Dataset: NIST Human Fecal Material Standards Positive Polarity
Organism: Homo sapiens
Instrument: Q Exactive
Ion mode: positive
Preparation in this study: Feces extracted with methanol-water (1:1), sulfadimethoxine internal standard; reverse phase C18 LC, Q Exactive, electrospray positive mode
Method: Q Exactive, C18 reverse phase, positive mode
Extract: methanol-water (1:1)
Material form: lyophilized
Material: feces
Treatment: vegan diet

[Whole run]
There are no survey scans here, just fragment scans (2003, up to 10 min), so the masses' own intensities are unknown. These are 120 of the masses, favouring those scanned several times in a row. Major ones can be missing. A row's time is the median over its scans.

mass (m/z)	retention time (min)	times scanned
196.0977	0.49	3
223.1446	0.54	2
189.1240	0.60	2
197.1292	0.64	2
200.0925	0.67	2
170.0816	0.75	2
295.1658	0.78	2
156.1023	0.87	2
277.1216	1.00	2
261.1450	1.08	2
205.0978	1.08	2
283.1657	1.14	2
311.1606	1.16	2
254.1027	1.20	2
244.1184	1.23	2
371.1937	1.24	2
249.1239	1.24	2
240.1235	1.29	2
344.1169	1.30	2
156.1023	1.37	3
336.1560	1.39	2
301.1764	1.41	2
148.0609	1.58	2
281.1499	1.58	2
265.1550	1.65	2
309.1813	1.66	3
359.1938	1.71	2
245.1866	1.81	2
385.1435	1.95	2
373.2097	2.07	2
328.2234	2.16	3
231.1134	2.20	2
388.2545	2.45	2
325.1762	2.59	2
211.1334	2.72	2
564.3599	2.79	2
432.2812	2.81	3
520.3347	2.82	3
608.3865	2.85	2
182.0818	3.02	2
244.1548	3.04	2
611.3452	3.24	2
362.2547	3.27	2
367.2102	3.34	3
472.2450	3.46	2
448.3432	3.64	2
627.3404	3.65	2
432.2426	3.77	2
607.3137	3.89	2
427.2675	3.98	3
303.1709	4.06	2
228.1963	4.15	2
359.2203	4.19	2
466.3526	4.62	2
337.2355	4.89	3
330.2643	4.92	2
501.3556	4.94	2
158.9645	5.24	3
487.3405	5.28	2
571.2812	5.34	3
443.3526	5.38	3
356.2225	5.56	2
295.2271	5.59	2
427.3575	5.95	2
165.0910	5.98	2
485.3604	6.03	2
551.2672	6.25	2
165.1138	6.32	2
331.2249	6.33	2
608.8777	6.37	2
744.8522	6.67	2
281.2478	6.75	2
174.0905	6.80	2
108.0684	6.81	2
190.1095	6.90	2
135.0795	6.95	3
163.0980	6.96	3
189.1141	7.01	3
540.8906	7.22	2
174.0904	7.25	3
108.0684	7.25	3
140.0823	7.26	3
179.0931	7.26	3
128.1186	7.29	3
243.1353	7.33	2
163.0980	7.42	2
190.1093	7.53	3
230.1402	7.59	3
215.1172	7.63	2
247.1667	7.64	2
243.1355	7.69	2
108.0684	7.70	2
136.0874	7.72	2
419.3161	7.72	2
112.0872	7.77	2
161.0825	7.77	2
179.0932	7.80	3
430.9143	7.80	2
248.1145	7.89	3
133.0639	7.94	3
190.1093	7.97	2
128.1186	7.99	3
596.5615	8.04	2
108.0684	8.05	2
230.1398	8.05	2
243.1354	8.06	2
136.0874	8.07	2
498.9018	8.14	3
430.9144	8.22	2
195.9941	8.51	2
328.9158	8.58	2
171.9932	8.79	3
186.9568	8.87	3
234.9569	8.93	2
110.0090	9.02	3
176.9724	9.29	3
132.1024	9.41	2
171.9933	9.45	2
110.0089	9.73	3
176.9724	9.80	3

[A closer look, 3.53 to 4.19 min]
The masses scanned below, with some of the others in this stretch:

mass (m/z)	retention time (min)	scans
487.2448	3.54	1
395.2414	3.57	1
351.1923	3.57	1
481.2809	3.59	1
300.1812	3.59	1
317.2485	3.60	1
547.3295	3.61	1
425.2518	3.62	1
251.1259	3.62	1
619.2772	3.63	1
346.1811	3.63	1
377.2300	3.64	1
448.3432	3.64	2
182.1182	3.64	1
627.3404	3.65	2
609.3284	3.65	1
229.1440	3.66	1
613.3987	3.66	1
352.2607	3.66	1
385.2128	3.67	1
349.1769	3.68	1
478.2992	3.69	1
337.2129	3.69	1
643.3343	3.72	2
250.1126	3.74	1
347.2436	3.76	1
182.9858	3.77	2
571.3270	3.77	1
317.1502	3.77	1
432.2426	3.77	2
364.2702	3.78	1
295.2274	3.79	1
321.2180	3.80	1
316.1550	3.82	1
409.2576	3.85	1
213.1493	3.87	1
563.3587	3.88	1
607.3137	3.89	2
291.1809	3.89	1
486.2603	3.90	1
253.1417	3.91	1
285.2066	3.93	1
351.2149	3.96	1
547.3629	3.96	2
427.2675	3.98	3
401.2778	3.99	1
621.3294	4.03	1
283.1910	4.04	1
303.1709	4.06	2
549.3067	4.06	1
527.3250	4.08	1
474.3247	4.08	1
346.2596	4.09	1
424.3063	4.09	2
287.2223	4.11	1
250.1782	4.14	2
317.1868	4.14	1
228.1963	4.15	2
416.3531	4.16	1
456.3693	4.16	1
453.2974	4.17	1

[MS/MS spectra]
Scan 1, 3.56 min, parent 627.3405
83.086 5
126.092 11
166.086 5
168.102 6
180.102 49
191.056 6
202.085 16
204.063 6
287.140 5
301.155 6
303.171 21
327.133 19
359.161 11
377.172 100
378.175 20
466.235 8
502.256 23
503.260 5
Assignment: Assigned product ions: 502.256 C26H36N3O7+, 377.172 C19H25N2O6+, 180.102 C10H14NO2+. C33H47N4O8+; most likely C33H46N4O8 as [M+H]+. No structure assigned. Likely class: Tetrapyrroles and derivatives.

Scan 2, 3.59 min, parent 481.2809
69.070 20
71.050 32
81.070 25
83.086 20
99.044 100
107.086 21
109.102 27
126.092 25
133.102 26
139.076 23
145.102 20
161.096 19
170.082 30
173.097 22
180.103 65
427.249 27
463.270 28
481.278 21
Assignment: Neutral losses: H2O to 463.270, 3 H2O to 427.249. By mass alone: 170.082 C8H12NO3+, 133.102 C10H13+, 109.102 C8H13+, 99.044 C5H7O2+, 71.050 C4H7O+. Tentative formulas, best first: C27H37N4O4+, score 0.19.

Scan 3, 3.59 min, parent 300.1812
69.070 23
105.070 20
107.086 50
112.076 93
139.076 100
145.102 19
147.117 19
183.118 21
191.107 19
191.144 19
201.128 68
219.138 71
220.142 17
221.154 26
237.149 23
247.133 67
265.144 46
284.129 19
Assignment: Peaks explained: 265.144 C15H21O4+, 247.133 C15H19O3+, 219.138 C14H19O2+, 201.128 C14H17O+, 139.076 C8H11O2+, 107.086 C8H11+. Ion formula C15H26NO5+; adduct and structure open.

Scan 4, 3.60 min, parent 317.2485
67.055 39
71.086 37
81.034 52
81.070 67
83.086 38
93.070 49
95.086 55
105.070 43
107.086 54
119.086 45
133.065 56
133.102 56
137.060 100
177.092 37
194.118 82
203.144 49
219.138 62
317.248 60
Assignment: Assigned ions: 219.138 C14H19O2+, 137.060 C8H9O2+, 81.070 C6H9+. Ion formula C21H33O2+; adduct and structure open.

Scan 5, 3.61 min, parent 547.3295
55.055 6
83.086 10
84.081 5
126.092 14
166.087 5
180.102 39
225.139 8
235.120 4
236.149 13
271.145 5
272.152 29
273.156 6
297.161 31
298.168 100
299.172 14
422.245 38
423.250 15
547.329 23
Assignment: Tentative composition C32H43N4O4+. This scan alone may not settle the call.

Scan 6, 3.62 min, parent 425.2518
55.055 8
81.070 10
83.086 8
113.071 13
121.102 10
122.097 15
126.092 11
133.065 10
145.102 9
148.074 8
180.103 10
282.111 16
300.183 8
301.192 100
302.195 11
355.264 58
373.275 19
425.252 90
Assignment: By mass alone: 126.092 C7H12NO+, 122.097 C8H12N+, 121.102 C9H13+, 113.071 C5H9N2O+, 81.070 C6H9+.

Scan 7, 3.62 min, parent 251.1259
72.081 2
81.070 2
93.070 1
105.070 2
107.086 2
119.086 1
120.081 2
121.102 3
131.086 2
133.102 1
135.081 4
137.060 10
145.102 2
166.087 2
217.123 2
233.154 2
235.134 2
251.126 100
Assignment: By mass alone: 121.102 C9H13+, 120.081 C8H10N+, 107.086 C8H11+, 81.070 C6H9+, 72.081 C4H10N+. Commonly read as 120.081 (phenylalanine immonium), though other structures fit.

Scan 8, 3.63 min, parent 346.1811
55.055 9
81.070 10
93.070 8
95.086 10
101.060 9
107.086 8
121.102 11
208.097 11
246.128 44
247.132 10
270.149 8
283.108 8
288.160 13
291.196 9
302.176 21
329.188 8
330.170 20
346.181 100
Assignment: By mass alone: 121.102 C9H13+, 101.060 C5H9O2+, 95.086 C7H11+, 81.070 C6H9+, 55.055 C4H7+.

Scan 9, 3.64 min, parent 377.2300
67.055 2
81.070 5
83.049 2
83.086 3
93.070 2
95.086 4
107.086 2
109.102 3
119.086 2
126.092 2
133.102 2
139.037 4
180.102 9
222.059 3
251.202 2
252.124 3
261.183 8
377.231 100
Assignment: Tentative composition C20H34NaO5+. This scan alone may not settle the call.

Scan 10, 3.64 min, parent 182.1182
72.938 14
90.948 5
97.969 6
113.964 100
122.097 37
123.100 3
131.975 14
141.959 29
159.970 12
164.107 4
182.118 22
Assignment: Neutral losses: C2H4O2 to 122.097. By mass alone: 122.097 C8H12N+.

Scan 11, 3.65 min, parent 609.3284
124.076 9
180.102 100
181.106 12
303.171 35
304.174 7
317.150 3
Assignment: Fragment formulas: 303.171 C17H23N2O3+, 180.102 C10H14NO2+, 124.076 C7H10NO+. Tentative composition C33H45N4O7+.

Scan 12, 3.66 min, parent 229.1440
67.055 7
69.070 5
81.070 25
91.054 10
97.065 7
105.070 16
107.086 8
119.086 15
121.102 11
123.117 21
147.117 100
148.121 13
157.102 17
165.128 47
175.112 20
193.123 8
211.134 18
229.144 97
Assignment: Neutral losses: H2O to 211.134, 3 H2O to 175.112, CH2O2 + H2O to 165.128. Fragment formulas: 165.128 C11H17O+, 147.117 C11H15+. Likely the lipid FA 12:2;O2 (C12H20O4, [M+H]+).

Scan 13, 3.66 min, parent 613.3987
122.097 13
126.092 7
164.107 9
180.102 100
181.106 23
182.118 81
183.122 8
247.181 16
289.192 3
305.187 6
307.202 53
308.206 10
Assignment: Possibly a dimer of the ion at 307.202. By mass alone: 164.107 C10H14NO+, 126.092 C7H12NO+, 122.097 C8H12N+.

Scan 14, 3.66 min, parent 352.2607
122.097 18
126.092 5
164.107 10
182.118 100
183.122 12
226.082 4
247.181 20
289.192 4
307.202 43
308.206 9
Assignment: Neutral losses: C2H7N to 307.202. Assigned product ions: 307.202 C17H27N2O3+, 247.181 C15H23N2O+, 182.118 C10H16NO2+, 122.097 C8H12N+. Tentative composition C19H34N3O3+.

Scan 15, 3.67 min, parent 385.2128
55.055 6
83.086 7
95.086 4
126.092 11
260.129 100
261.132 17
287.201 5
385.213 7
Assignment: Tentative formulas, best first: C22H29N2O4+, score 0.78. Top candidate: [M+H]+ of C22H28N2O4. If C22H29N2O4+: assigned product ions: 260.129 C15H18NO3+, 126.092 C7H12NO+, 83.086 C6H11+, 55.055 C4H7+.

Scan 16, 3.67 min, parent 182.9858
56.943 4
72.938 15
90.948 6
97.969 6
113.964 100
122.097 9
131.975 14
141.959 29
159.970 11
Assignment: Likely inorganic or metal-containing ion.

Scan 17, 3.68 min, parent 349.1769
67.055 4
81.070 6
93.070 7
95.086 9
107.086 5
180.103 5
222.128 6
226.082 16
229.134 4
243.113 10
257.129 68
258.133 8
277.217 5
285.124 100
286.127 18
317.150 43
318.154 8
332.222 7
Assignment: Neutral losses: CH4O to 317.150. Assigned product ions: 285.124 C16H17N2O3+, 257.129 C15H17N2O2+. Tentative composition C18H25N2O5+.

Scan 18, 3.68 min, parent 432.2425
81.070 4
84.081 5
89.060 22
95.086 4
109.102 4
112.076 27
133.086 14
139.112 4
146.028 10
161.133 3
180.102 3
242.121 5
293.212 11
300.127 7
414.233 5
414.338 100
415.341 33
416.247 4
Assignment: Tentative composition C21H38NO6S+. This scan alone may not settle the call. Some main peaks are unassigned, so the spectrum may be mixed.

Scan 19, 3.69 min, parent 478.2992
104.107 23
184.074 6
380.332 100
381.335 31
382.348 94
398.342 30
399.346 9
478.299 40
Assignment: Neutral losses: SO3 to 398.342. Fragment formulas: 398.342 C27H44NO+, 382.348 C27H44N+, 380.332 C27H42N+, 104.107 C5H14NO+. Tentative composition C27H44NO4S+.

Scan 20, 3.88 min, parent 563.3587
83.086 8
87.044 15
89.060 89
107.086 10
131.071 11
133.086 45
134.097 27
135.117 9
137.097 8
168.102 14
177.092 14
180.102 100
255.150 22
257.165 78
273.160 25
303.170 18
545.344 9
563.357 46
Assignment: By mass alone: 134.097 C9H12N+, 133.086 C6H13O3+, 131.071 C6H11O3+, 89.060 C4H9O2+, 87.044 C4H7O2+. Commonly read as 133.086 (polyethylene glycol unit), 89.060 (polyethylene glycol unit), though other structures fit.

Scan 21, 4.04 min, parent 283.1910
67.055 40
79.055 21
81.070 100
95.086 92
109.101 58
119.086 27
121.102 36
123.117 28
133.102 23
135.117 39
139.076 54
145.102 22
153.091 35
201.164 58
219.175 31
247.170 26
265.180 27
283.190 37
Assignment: Fragment formulas: 109.101 C8H13+, 95.086 C7H11+, 81.070 C6H9+. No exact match. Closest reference: Nephrosteranic acid, CCCCCCCCCCCC1OC(=O)C(C)C1C(=O)O ([M+H]+ 299.2217), shifted by -16.0313 (-CH4). (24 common, 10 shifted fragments) Likely C16H26O4, observed as [M+H]+. The scaffold is a hypothesis.

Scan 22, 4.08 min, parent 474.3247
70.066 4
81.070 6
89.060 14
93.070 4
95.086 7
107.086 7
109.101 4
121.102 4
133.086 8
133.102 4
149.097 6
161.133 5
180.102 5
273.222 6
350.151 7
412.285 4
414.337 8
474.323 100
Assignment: By mass alone: 149.097 C10H13O+, 133.086 C6H13O3+, 107.086 C8H11+, 95.086 C7H11+, 89.060 C4H9O2+. Commonly read as 133.086 (polyethylene glycol unit), 89.060 (polyethylene glycol unit), though other structures fit.

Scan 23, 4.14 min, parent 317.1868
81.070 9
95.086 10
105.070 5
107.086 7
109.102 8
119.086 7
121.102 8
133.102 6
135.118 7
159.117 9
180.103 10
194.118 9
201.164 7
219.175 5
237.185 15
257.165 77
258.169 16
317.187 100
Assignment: Peaks explained: 257.165 C16H21N2O+, 194.118 C11H16NO2+, 180.103 C10H14NO2+, 159.117 C12H15+, 95.086 C7H11+, 81.070 C6H9+. C18H25N2O3+; most likely C18H24N2O3 as [M+H]+. No structure assigned.

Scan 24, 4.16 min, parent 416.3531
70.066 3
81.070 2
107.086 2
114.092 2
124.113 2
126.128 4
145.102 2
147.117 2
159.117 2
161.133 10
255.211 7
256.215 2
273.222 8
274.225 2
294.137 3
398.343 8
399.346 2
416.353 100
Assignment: Assigned product ions: 398.343 C27H44NO+, 273.222 C19H29O+, 255.211 C19H27+, 161.133 C12H17+. Formula C27H45NO2, ion [M+H]+. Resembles Tomatidine (CC1CCC2(NC1)OC1CC3C4CCC5CC(O)CCC5(C)C4CCC3(C)C1C2C) but not peak for peak; possibly an isomer.

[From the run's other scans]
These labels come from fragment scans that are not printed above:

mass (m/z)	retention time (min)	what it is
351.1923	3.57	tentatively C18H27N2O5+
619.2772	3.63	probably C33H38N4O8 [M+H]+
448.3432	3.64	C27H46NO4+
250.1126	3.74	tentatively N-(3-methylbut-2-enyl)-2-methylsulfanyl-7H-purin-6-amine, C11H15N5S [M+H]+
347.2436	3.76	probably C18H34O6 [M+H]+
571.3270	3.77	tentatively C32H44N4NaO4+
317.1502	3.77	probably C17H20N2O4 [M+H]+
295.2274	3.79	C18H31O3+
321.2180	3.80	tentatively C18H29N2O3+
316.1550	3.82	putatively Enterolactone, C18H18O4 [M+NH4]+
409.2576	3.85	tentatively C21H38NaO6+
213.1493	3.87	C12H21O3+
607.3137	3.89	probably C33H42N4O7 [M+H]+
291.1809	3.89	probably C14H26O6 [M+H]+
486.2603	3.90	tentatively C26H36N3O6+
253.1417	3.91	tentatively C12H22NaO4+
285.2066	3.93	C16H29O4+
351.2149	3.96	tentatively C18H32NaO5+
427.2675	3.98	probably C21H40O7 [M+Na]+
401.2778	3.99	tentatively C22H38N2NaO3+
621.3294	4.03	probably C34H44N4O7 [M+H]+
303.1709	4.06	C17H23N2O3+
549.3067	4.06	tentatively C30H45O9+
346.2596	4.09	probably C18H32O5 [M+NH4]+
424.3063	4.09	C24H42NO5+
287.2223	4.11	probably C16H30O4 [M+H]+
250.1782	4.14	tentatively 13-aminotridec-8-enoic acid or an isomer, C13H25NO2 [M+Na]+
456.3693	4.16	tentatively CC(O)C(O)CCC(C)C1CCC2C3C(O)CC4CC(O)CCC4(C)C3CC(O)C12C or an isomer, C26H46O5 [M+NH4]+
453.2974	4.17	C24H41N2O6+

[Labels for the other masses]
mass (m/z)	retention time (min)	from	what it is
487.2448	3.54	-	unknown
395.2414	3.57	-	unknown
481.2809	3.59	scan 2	unknown
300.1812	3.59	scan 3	C15H26NO5+
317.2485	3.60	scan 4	C21H33O2+
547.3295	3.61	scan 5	tentatively C32H43N4O4+
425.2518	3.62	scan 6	unknown
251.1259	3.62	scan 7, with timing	probably [M+Na]+ of the molecule that gives 229.1440 (likely FA 12:2;O2)
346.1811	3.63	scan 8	unknown
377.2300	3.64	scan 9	tentatively C20H34NaO5+
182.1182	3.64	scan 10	unknown
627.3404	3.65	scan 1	probably C33H46N4O8 [M+H]+
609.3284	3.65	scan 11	tentatively C33H45N4O7+
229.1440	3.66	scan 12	likely FA 12:2;O2, C12H20O4 [M+H]+
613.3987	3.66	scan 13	unknown
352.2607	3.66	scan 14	tentatively C19H34N3O3+
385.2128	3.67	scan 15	unknown
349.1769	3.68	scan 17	tentatively C18H25N2O5+
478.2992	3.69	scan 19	tentatively C27H44NO4S+
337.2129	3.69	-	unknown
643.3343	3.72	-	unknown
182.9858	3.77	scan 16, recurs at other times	probably an inorganic or metal-containing ion (perhaps background, or a peak's tail)
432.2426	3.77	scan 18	tentatively C21H38NO6S+ (the spectrum may be mixed)
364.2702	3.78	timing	probably [M+NH4]+ of the molecule that gives 347.2436 (C18H34O6)
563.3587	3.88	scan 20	unknown
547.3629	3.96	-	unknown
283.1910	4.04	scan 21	probably C16H26O4 [M+H]+
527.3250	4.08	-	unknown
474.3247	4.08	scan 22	unknown
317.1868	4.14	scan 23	probably C18H24N2O3 [M+H]+
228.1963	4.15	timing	probably [M+H]+ of the molecule that gives 250.1782 (tentatively 13-aminotridec-8-enoic acid or an isomer)
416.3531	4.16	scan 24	tentatively Tomatidine or an isomer, C27H45NO2 [M+H]+

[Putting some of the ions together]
- At 3.66 min, 2 masses probably come from one molecule, likely FA 12:2;O2 (C12H20O4): 229.1440 [M+H]+ and 251.1259 [M+Na]+.
- At 3.76 min, 2 masses probably come from one molecule, C18H34O6: 347.2436 [M+H]+ and 364.2702 [M+NH4]+.
- At 4.14 min, 2 masses probably come from one molecule, tentatively 13-aminotridec-8-enoic acid or an isomer (C13H25NO2): 250.1782 [M+Na]+ and 228.1963 [M+H]+.